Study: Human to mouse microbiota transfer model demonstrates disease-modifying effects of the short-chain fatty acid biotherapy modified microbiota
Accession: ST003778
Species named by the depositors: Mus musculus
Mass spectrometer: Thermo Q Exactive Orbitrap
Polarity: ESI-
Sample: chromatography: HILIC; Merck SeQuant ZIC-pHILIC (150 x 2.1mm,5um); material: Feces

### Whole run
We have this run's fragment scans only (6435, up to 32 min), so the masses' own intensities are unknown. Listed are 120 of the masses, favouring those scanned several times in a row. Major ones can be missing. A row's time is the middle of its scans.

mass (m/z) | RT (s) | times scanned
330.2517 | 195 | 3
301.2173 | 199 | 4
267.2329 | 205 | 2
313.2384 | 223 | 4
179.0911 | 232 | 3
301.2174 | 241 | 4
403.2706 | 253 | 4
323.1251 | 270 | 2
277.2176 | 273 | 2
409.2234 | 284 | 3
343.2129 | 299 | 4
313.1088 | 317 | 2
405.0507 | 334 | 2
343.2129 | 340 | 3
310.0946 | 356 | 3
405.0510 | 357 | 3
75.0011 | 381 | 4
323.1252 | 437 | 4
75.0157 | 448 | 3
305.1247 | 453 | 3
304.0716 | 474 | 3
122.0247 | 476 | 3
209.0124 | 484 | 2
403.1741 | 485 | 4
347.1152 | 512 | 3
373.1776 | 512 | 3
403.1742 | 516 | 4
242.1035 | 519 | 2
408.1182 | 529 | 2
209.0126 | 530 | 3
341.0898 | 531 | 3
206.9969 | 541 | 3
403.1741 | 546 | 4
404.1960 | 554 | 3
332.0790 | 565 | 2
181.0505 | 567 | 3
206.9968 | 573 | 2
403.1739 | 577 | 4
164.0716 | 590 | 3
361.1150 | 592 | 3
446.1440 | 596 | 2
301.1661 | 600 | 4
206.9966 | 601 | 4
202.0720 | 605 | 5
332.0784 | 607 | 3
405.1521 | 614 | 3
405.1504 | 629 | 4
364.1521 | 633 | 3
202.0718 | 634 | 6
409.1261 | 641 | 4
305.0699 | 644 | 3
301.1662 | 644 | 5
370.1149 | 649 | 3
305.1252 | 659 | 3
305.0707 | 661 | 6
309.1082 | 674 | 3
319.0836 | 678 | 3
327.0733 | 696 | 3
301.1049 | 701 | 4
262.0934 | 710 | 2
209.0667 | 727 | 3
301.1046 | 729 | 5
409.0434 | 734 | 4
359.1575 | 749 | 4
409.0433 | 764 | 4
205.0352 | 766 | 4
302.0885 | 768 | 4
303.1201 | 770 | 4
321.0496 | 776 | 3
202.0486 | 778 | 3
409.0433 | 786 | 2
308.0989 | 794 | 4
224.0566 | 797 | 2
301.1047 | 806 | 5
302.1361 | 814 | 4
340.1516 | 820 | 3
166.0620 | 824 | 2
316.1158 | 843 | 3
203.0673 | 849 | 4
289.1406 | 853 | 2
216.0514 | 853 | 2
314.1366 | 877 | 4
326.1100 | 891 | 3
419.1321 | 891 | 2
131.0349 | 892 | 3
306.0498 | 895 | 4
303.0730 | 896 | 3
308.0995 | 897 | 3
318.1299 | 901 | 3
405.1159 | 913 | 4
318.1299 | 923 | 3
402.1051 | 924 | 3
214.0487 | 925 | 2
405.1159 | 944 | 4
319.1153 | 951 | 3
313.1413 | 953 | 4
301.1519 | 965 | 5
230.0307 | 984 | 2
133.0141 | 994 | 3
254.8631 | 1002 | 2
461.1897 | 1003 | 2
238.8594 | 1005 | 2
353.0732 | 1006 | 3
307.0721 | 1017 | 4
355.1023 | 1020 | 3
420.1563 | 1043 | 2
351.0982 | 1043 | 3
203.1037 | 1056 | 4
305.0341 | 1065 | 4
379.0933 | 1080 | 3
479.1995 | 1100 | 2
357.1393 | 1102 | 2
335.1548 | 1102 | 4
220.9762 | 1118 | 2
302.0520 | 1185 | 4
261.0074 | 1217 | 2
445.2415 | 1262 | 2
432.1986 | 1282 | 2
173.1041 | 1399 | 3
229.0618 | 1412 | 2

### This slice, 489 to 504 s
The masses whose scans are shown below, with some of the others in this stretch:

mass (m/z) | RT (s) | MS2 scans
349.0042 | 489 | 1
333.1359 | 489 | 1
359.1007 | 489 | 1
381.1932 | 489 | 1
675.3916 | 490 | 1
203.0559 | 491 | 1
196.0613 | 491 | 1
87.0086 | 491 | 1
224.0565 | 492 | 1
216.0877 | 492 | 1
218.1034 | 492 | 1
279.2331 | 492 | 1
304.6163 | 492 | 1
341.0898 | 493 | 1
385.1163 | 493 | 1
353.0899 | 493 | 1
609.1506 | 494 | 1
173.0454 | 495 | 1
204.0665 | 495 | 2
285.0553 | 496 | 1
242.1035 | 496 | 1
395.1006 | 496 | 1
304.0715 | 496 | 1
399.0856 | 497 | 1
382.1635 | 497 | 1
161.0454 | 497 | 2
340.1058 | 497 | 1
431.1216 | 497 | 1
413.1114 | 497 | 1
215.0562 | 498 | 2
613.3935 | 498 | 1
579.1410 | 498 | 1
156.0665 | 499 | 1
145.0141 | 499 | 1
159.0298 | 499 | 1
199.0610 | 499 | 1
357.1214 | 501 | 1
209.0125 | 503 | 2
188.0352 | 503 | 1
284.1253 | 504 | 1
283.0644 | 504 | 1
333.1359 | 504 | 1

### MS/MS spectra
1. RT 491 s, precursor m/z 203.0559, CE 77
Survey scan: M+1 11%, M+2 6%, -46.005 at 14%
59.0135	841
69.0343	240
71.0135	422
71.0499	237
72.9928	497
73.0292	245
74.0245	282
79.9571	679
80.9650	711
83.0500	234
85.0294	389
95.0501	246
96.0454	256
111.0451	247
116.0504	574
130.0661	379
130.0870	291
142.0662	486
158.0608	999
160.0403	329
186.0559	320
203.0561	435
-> Ion formula probably C8H11O6-. Some main peaks are unassigned, so the spectrum may be mixed.

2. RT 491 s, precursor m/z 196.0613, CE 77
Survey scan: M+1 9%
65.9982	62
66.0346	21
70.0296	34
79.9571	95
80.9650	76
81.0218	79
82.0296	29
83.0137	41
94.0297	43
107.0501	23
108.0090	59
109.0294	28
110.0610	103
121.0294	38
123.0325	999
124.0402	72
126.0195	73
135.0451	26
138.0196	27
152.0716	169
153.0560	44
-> C9H10NO4-; most likely C9H11NO4 as [M-H]-. No structure assigned. Estimated probability 0.98.
Peaks:
m/z 65.9982 C3NO-
m/z 83.0137 C4H3O2-
m/z 94.0297 C5H4NO-
m/z 110.0610 C6H8NO- (loss of C3H2O3)
m/z 123.0325 C6H5NO2-•
m/z 124.0402 C6H6NO2- (loss of C3H4O2)
m/z 126.0195 C5H4NO3- (loss of C4H6O)
m/z 152.0716 C8H10NO2- (loss of CO2)
m/z 153.0560 C8H9O3- (loss of HNCO)

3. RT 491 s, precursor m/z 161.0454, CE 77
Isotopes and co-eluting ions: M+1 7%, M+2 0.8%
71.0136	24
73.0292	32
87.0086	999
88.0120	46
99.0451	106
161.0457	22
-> The ion is C6H9O5-. Estimated probability 1.00.
Peaks:
m/z 87.0086 C3H3O3- (loss of C3H6O2)
m/z 99.0451 C5H7O2- (loss of CH2O3)
m/z 161.0457 C6H9O5- precursor

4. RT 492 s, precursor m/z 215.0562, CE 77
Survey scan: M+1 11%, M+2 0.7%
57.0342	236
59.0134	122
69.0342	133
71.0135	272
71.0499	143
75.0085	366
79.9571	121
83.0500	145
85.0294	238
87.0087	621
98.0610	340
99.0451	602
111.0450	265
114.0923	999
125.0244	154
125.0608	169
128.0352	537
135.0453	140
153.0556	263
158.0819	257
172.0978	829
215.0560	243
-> C9H11O6-; most likely C9H12O6 as [M-H]-. No structure assigned. Estimated probability 0.77.
Peaks:
m/z 57.0342 C3H5O-
m/z 59.0134 C2H3O2-
m/z 69.0342 C4H5O-
m/z 71.0135 C3H3O2-
m/z 71.0499 C4H7O-
m/z 75.0085 C2H3O3-
m/z 83.0500 C5H7O-
m/z 85.0294 C4H5O2-
m/z 87.0087 C3H3O3-
m/z 99.0451 C5H7O2-
m/z 111.0450 C6H7O2-
m/z 125.0244 C6H5O3- (loss of C3H6O3)
m/z 125.0608 C7H9O2- (loss of C2H2O4)
m/z 135.0453 C8H7O2- (loss of CH4O4)
m/z 153.0556 C8H9O3- (loss of CH2O3)
m/z 215.0560 C9H11O6- precursor

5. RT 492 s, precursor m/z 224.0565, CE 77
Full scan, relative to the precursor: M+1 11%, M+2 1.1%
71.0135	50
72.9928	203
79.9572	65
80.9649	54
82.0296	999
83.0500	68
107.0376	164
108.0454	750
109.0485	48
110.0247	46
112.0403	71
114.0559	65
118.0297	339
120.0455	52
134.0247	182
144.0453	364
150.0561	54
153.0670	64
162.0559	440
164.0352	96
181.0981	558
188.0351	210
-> C10H10NO5-; most likely C10H11NO5 as [M-H]-. No structure assigned. Estimated probability 0.99.
Possible structures for C10H11NO5 [M-H]- (probability):
O=C(O)CC(O)C(=O)Nc1ccccc1O (in silico), p=0.16
other, p=0.84
Peaks:
m/z 71.0135 C3H3O2-
m/z 72.9928 C2HO3-
m/z 82.0296 C4H4NO-
m/z 83.0500 C5H7O-
m/z 107.0376 C6H5NO-•
m/z 108.0454 C6H6NO-
m/z 110.0247 C5H4NO2-
m/z 112.0403 C5H6NO2-
m/z 118.0297 C7H4NO-
m/z 120.0455 C7H6NO-
m/z 134.0247 C7H4NO2- (loss of C3H6O3)
m/z 144.0453 C9H6NO- (loss of CH4O4)
m/z 150.0561 C8H8NO2- (loss of C2H2O3)
m/z 162.0559 C9H8NO2- (loss of CH2O3)
m/z 164.0352 C8H6NO3- (loss of C2H4O2)
m/z 188.0351 C10H6NO3- (loss of 2 H2O)

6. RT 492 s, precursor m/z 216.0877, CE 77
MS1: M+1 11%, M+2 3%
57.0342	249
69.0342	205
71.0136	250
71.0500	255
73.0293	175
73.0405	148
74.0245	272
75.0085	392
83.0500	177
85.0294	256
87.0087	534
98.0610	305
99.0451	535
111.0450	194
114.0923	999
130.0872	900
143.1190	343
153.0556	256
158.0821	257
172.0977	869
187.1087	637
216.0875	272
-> The ion is C9H14NO5-. Estimated probability 1.00. Likely class: Carboxylic acids and derivatives.
Peaks:
m/z 57.0342 C3H5O-
m/z 69.0342 C4H5O-
m/z 71.0136 C3H3O2-
m/z 71.0500 C4H7O-
m/z 73.0293 C3H5O2-
m/z 74.0245 C2H4NO2-
m/z 75.0085 C2H3O3-
m/z 83.0500 C5H7O-
m/z 85.0294 C4H5O2-
m/z 87.0087 C3H3O3-
m/z 98.0610 C5H8NO-
m/z 99.0451 C5H7O2-
m/z 111.0450 C6H7O2-
m/z 114.0923 C6H12NO-
m/z 130.0872 C6H12NO2- (loss of C3H2O3)
m/z 153.0556 C8H9O3- (loss of CH5NO2)
m/z 158.0821 C7H12NO3- (loss of C2H2O2)
m/z 172.0977 C8H14NO3- (loss of CO2)
m/z 216.0875 C9H14NO5- precursor

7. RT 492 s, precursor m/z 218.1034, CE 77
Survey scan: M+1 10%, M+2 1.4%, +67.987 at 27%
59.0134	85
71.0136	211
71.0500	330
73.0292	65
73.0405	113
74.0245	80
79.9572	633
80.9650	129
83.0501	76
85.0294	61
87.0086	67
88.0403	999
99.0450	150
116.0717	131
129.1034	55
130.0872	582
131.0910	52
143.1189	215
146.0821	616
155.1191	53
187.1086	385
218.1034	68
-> Tentatively pantothenic acid, CC(C)(CO)C(O)C(=O)NCCC(=O)O (C9H17NO5, [M-H]-). Estimated probability 0.58.
Possible structures for C9H17NO5 [M-H]- (probability):
pantothenic acid, CC(C)(CO)C(O)C(=O)NCCC(=O)O, p=0.58
other, p=0.42
Peaks:
m/z 59.0134 C2H3O2-
m/z 71.0136 C3H3O2-
m/z 71.0500 C4H7O-
m/z 73.0292 C3H5O2-
m/z 74.0245 C2H4NO2-
m/z 83.0501 C5H7O-
m/z 85.0294 C4H5O2-
m/z 87.0086 C3H3O3-
m/z 88.0403 C3H6NO2-
m/z 99.0450 C5H7O2-
m/z 116.0717 C5H10NO2-
m/z 130.0872 C6H12NO2- (loss of C3H4O3)
m/z 146.0821 C6H12NO3- (loss of C3H4O2)
m/z 218.1034 C9H16NO5- precursor

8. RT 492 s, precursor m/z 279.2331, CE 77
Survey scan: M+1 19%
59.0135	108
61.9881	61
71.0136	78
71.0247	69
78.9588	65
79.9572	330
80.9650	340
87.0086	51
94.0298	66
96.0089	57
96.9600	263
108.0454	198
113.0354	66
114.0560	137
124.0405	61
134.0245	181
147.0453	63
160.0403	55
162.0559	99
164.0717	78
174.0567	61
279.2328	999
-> Ion formula probably C18H31O2-. Some main peaks are unassigned, so the spectrum may be mixed.

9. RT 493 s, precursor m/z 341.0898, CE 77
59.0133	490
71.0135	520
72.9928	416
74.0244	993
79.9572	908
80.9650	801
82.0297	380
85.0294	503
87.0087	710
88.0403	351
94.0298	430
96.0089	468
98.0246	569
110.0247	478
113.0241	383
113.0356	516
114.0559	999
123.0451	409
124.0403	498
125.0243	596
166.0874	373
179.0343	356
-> Low-mass fragments fit 166.0874 C9H12NO2-, 125.0243 C6H5O3-, 124.0403 C6H6NO2-, 123.0451 C7H7O2-, 114.0559 C5H8NO2-, 113.0356 C4H5N2O2-, 113.0241 C5H5O3-, 110.0247 C5H4NO2-, 98.0246 C4H4NO2-, 96.0089 C4H2NO2-, 94.0298 C5H4NO-, 88.0403 C3H6NO2-, 87.0087 C3H3O3-, 85.0294 C4H5O2-, 82.0297 C4H4NO-, 74.0244 C2H4NO2-, 72.9928 C2HO3-, 71.0135 C3H3O2-, 59.0133 C2H3O2-. No formula scored well. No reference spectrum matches. The spectrum may be mixed.

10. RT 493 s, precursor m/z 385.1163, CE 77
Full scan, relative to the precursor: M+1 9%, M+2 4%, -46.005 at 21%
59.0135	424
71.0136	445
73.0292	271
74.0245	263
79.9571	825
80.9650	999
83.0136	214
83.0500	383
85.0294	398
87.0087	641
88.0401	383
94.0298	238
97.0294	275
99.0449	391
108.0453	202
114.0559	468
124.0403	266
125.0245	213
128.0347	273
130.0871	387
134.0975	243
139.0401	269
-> Low-mass fragments fit 139.0401 C7H7O3-, 134.0975 C9H12N-, 130.0871 C6H12NO2-, 128.0347 C5H6NO3-, 125.0245 C6H5O3-, 124.0403 C6H6NO2-, 114.0559 C5H8NO2-, 108.0453 C6H6NO-, 99.0449 C5H7O2-, 97.0294 C5H5O2-, 94.0298 C5H4NO-, 88.0401 C3H6NO2-, 87.0087 C3H3O3-, 85.0294 C4H5O2-, 83.0500 C5H7O-, 83.0136 C4H3O2-, 74.0245 C2H4NO2-, 73.0292 C3H5O2-, 71.0136 C3H3O2-, 59.0135 C2H3O2-. No formula scored well. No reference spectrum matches.

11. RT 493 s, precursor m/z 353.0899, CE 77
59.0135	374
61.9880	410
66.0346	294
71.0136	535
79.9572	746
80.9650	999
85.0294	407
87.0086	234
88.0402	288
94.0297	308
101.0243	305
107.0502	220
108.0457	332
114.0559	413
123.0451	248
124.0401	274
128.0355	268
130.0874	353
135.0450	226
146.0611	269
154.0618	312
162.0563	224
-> Low-mass fragments fit 154.0618 C6H8N3O2-, 130.0874 C6H12NO2-, 128.0355 C5H6NO3-, 124.0401 C6H6NO2-, 123.0451 C7H7O2-, 114.0559 C5H8NO2-, 108.0457 C6H6NO-, 107.0502 C7H7O-, 101.0243 C4H5O3-, 94.0297 C5H4NO-, 88.0402 C3H6NO2-, 87.0086 C3H3O3-, 85.0294 C4H5O2-, 71.0136 C3H3O2-, 66.0346 C4H4N-, 59.0135 C2H3O2-. No formula scored well. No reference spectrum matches. The spectrum may be mixed.

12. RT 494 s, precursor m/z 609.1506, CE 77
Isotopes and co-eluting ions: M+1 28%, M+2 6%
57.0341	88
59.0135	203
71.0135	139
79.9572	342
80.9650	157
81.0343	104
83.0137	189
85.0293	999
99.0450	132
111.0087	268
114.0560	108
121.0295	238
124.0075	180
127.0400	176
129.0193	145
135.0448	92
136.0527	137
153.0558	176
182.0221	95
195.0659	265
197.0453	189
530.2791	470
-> Low-mass fragments fit 153.0558 C8H9O3-, 129.0193 C5H5O4-, 127.0400 C6H7O3-, 114.0560 C5H8NO2-, 111.0087 C5H3O3-, 99.0450 C5H7O2-, 85.0293 C4H5O2-, 83.0137 C4H3O2-, 81.0343 C5H5O-, 71.0135 C3H3O2-, 59.0135 C2H3O2-, 57.0341 C3H5O-. No formula scored well. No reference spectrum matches.

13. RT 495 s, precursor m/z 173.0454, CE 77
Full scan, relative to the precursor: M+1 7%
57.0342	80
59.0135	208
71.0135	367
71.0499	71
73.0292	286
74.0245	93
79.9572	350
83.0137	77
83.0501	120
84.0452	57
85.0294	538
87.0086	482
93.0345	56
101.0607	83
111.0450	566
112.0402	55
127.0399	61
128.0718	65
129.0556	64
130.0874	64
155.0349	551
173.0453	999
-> The ion is C7H9O5-. Estimated probability 1.00.
Peaks:
m/z 57.0342 C3H5O-
m/z 59.0135 C2H3O2-
m/z 71.0135 C3H3O2-
m/z 71.0499 C4H7O-
m/z 73.0292 C3H5O2-
m/z 83.0137 C4H3O2- (loss of C3H6O3)
m/z 83.0501 C5H7O- (loss of C2H2O4)
m/z 85.0294 C4H5O2- (loss of C3H4O3)
m/z 87.0086 C3H3O3- (loss of C4H6O2)
m/z 93.0345 C6H5O- (loss of CH4O4)
m/z 101.0607 C5H9O2- (loss of C2O3)
m/z 111.0450 C6H7O2- (loss of CH2O3)
m/z 127.0399 C6H7O3- (loss of CH2O2)
m/z 129.0556 C6H9O3- (loss of CO2)
m/z 155.0349 C7H7O4- (loss of H2O)
m/z 173.0453 C7H9O5- precursor

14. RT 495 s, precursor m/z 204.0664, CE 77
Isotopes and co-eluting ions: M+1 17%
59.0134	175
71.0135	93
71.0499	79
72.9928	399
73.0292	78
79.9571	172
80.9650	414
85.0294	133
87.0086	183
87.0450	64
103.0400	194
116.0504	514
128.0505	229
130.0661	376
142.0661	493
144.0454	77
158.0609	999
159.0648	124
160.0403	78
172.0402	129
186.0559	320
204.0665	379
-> [M-H]- of C11H11NO3. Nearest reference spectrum Indolelactic acid, O=C(O)C(O)Cc1c[nH]c2ccccc12; the fit is partial, so an isomer is as likely. Class: Organoheterocyclic compounds / Indoles and derivatives.
Peaks:
m/z 72.9928 C2HO3-
m/z 116.0504 C8H6N- (loss of C3H4O3)
m/z 128.0505 C9H6N- (loss of C2H4O3)
m/z 130.0661 C9H8N- (loss of C2H2O3)
m/z 142.0661 C10H8N- (loss of CH2O3)
m/z 144.0454 C9H6NO- (loss of C2H4O2)
m/z 158.0609 C10H8NO- (loss of CH2O2)
m/z 172.0402 C10H6NO2- (loss of CH4O)
m/z 186.0559 C11H8NO2- (loss of H2O)
m/z 204.0665 C11H10NO3- precursor

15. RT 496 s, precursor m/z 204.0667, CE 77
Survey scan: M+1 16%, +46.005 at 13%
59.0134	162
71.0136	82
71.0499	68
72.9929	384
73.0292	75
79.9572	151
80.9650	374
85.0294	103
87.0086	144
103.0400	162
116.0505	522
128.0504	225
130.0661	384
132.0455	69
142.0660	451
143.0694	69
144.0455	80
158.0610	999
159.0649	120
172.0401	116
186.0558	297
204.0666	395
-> C11H11NO3, [M-H]-: Indolelactic acid or an isomer (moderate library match). O=C(O)C(O)Cc1c[nH]c2ccccc12.
Peaks:
m/z 72.9929 C2HO3-
m/z 116.0505 C8H6N- (loss of C3H4O3)
m/z 128.0504 C9H6N- (loss of C2H4O3)
m/z 130.0661 C9H8N- (loss of C2H2O3)
m/z 132.0455 C8H6NO- (loss of C3H4O2)
m/z 142.0660 C10H8N- (loss of CH2O3)
m/z 144.0455 C9H6NO- (loss of C2H4O2)
m/z 158.0610 C10H8NO- (loss of CH2O2)
m/z 172.0401 C10H6NO2- (loss of CH4O)
m/z 186.0558 C11H8NO2- (loss of H2O)
m/z 204.0666 C11H10NO3- precursor

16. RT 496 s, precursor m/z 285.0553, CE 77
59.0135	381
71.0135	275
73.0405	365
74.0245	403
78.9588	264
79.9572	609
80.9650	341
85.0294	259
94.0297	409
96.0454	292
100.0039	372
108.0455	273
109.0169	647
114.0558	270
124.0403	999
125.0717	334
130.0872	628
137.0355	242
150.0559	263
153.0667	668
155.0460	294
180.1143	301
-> Formula candidates: C11H13N2O5S- 0.66. If right, neutral C11H14N2O5S, [M-H]-. Under C11H13N2O5S-: assigned product ions: 155.0460 C6H7N2O3-, 153.0667 C7H9N2O2-, 150.0559 C8H8NO2-, 137.0355 C6H5N2O2-, 125.0717 C6H9N2O-, 124.0403 C6H6NO2-, 114.0558 C5H8NO2-, 108.0455 C6H6NO-, 100.0039 C3H2NO3-, 96.0454 C5H6NO-, 94.0297 C5H4NO-, 85.0294 C4H5O2-, 80.9650 HO3S-, 74.0245 C2H4NO2-, 73.0405 C2H5N2O-, 71.0135 C3H3O2-, 59.0135 C2H3O2-. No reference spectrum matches. The spectrum may be mixed.

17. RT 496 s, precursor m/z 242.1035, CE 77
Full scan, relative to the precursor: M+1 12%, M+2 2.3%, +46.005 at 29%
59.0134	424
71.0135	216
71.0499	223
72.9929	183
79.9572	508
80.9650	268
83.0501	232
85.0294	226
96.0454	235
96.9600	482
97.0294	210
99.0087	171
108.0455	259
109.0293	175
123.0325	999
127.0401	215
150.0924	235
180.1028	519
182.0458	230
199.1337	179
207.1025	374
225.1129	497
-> Losses from the precursor: C6H10O4 to 96.0454. Low-mass fragments fit 150.0924 C9H12NO-, 127.0401 C6H7O3-, 109.0293 C6H5O2-, 108.0455 C6H6NO-, 99.0087 C4H3O3-, 97.0294 C5H5O2-, 96.0454 C5H6NO-, 85.0294 C4H5O2-, 83.0501 C5H7O-, 72.9929 C2HO3-, 71.0499 C4H7O-, 71.0135 C3H3O2-, 59.0134 C2H3O2-. No formula scored well. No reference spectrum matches.

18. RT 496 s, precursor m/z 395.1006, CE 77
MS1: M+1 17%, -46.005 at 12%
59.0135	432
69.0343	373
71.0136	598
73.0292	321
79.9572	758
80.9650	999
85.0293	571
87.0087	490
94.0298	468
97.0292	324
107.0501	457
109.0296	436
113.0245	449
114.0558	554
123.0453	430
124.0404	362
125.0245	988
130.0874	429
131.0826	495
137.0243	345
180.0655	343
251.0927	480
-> Low-mass fragments fit 131.0826 C5H11N2O2-, 130.0874 C6H12NO2-, 125.0245 C6H5O3-, 124.0404 C6H6NO2-, 123.0453 C7H7O2-, 114.0558 C5H8NO2-, 113.0245 C5H5O3-, 109.0296 C6H5O2-, 107.0501 C7H7O-, 97.0292 C5H5O2-, 94.0298 C5H4NO-, 87.0087 C3H3O3-, 85.0293 C4H5O2-, 73.0292 C3H5O2-, 71.0136 C3H3O2-, 69.0343 C4H5O-, 59.0135 C2H3O2-. No formula scored well. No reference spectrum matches.

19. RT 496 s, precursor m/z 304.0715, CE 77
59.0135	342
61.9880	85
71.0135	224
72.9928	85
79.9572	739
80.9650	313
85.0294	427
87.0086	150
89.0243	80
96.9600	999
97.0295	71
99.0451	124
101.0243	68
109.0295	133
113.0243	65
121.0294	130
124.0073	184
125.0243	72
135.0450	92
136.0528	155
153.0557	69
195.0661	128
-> Low-mass fragments fit 153.0557 C8H9O3-, 125.0243 C6H5O3-, 113.0243 C5H5O3-, 109.0295 C6H5O2-, 101.0243 C4H5O3-, 99.0451 C5H7O2-, 97.0295 C5H5O2-, 89.0243 C3H5O3-, 87.0086 C3H3O3-, 85.0294 C4H5O2-, 72.9928 C2HO3-, 71.0135 C3H3O2-, 59.0135 C2H3O2-. No formula scored well. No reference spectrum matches. The spectrum may be mixed.

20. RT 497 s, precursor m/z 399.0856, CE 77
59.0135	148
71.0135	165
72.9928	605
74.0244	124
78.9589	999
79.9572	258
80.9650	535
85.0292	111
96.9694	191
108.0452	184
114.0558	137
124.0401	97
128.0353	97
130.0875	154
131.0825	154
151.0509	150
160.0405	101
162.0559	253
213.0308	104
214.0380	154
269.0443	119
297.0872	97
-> Low-mass fragments fit 131.0825 C5H11N2O2-, 130.0875 C6H12NO2-, 128.0353 C5H6NO3-, 124.0401 C6H6NO2-, 114.0558 C5H8NO2-, 108.0452 C6H6NO-, 85.0292 C4H5O2-, 74.0244 C2H4NO2-, 72.9928 C2HO3-, 71.0135 C3H3O2-, 59.0135 C2H3O2-. No formula scored well. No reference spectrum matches. The spectrum may be mixed.

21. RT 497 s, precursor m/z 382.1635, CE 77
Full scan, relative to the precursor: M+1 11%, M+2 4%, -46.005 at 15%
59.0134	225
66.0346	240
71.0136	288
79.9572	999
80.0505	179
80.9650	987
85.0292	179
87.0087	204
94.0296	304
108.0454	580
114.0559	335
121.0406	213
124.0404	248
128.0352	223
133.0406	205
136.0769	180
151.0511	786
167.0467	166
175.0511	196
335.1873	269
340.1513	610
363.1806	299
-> Low-mass fragments fit 136.0769 C8H10NO-, 128.0352 C5H6NO3-, 124.0404 C6H6NO2-, 114.0559 C5H8NO2-, 108.0454 C6H6NO-, 94.0296 C5H4NO-, 87.0087 C3H3O3-, 85.0292 C4H5O2-, 80.0505 C5H6N-, 71.0136 C3H3O2-, 66.0346 C4H4N-, 59.0134 C2H3O2-. No formula scored well. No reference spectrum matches.

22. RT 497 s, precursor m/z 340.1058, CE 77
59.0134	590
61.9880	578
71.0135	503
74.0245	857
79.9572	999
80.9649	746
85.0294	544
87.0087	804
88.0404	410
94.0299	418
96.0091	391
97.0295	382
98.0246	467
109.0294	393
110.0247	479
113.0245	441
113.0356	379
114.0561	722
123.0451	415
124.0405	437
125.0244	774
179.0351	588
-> Formula candidates: C12H22NO8S- 0.63. Under C12H22NO8S-: peaks explained: 179.0351 C9H7O4-, 125.0244 C6H5O3-, 124.0405 C6H6NO2-, 123.0451 C7H7O2-, 114.0561 C5H8NO2-, 113.0245 C5H5O3-, 110.0247 C5H4NO2-, 109.0294 C6H5O2-, 98.0246 C4H4NO2-, 97.0295 C5H5O2-, 96.0091 C4H2NO2-, 94.0299 C5H4NO-, 88.0404 C3H6NO2-, 87.0087 C3H3O3-, 85.0294 C4H5O2-, 80.9649 HO3S-, 74.0245 C2H4NO2-, 71.0135 C3H3O2-, 59.0134 C2H3O2-. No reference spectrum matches. The spectrum may be mixed.

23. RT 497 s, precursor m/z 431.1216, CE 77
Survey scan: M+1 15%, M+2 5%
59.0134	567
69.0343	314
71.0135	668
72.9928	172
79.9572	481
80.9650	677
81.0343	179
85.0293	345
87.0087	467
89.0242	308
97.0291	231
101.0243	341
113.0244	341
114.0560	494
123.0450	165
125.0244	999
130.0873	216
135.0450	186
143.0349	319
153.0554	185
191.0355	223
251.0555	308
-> Low-mass fragments fit 153.0554 C8H9O3-, 143.0349 C6H7O4-, 130.0873 C6H12NO2-, 125.0244 C6H5O3-, 123.0450 C7H7O2-, 114.0560 C5H8NO2-, 113.0244 C5H5O3-, 101.0243 C4H5O3-, 97.0291 C5H5O2-, 89.0242 C3H5O3-, 87.0087 C3H3O3-, 85.0293 C4H5O2-, 81.0343 C5H5O-, 72.9928 C2HO3-, 71.0135 C3H3O2-, 69.0343 C4H5O-, 59.0134 C2H3O2-. Formula candidates: C20H23N4O3S2- 0.40; C15H27O12S- 0.10. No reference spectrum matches.

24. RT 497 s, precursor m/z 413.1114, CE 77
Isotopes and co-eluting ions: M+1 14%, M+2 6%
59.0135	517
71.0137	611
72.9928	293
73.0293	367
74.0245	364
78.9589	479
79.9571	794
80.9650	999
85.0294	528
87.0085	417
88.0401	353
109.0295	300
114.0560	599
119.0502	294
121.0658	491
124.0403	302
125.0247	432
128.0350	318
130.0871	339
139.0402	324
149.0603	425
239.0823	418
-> Low-mass fragments fit 139.0402 C7H7O3-, 130.0871 C6H12NO2-, 128.0350 C5H6NO3-, 125.0247 C6H5O3-, 124.0403 C6H6NO2-, 121.0658 C8H9O-, 114.0560 C5H8NO2-, 109.0295 C6H5O2-, 88.0401 C3H6NO2-, 87.0085 C3H3O3-, 85.0294 C4H5O2-, 74.0245 C2H4NO2-, 73.0293 C3H5O2-, 72.9928 C2HO3-, 71.0137 C3H3O2-, 59.0135 C2H3O2-. No formula scored well. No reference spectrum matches.

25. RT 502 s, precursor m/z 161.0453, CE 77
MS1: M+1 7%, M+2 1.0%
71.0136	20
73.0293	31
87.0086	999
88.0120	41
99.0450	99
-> The ion is C6H9O5-. Estimated probability 1.00.
Peaks:
m/z 87.0086 C3H3O3- (loss of C3H6O2)
m/z 99.0450 C5H7O2- (loss of CH2O3)

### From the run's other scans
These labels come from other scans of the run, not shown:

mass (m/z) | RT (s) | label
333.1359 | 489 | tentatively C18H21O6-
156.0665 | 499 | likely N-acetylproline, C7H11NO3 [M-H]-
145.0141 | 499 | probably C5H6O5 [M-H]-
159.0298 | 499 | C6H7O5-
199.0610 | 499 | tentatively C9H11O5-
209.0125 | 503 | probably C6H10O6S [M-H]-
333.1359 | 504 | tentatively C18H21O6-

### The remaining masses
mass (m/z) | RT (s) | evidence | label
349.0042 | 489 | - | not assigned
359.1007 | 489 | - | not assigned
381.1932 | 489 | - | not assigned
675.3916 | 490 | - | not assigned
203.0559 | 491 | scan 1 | tentatively C8H11O6- (the spectrum may be mixed)
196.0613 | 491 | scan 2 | probably C9H11NO4 [M-H]-
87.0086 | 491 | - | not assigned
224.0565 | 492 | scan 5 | probably C10H11NO5 [M-H]-
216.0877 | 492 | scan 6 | C9H14NO5-
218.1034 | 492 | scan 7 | tentatively pantothenic acid, C9H17NO5 [M-H]-
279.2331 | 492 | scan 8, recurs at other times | tentatively C18H31O2- (the spectrum may be mixed) (perhaps background, or a peak's tail)
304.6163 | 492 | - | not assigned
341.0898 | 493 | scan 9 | not assigned
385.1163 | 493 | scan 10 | not assigned
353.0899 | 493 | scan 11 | not assigned
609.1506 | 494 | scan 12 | not assigned
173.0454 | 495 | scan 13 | C7H9O5-
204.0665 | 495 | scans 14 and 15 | tentatively Indolelactic acid or an isomer, C11H11NO3 [M-H]-
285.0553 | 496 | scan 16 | not assigned
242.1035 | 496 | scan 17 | not assigned
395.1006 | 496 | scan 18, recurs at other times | not assigned (perhaps background, or a peak's tail)
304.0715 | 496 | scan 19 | not assigned
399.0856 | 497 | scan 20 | not assigned
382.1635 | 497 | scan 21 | not assigned
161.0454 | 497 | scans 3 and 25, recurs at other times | C6H9O5- (perhaps background, or a peak's tail)
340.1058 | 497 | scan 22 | not assigned
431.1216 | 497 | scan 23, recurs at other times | not assigned (perhaps background, or a peak's tail)
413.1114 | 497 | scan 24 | not assigned
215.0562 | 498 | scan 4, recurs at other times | probably C9H12O6 [M-H]- (perhaps background, or a peak's tail)
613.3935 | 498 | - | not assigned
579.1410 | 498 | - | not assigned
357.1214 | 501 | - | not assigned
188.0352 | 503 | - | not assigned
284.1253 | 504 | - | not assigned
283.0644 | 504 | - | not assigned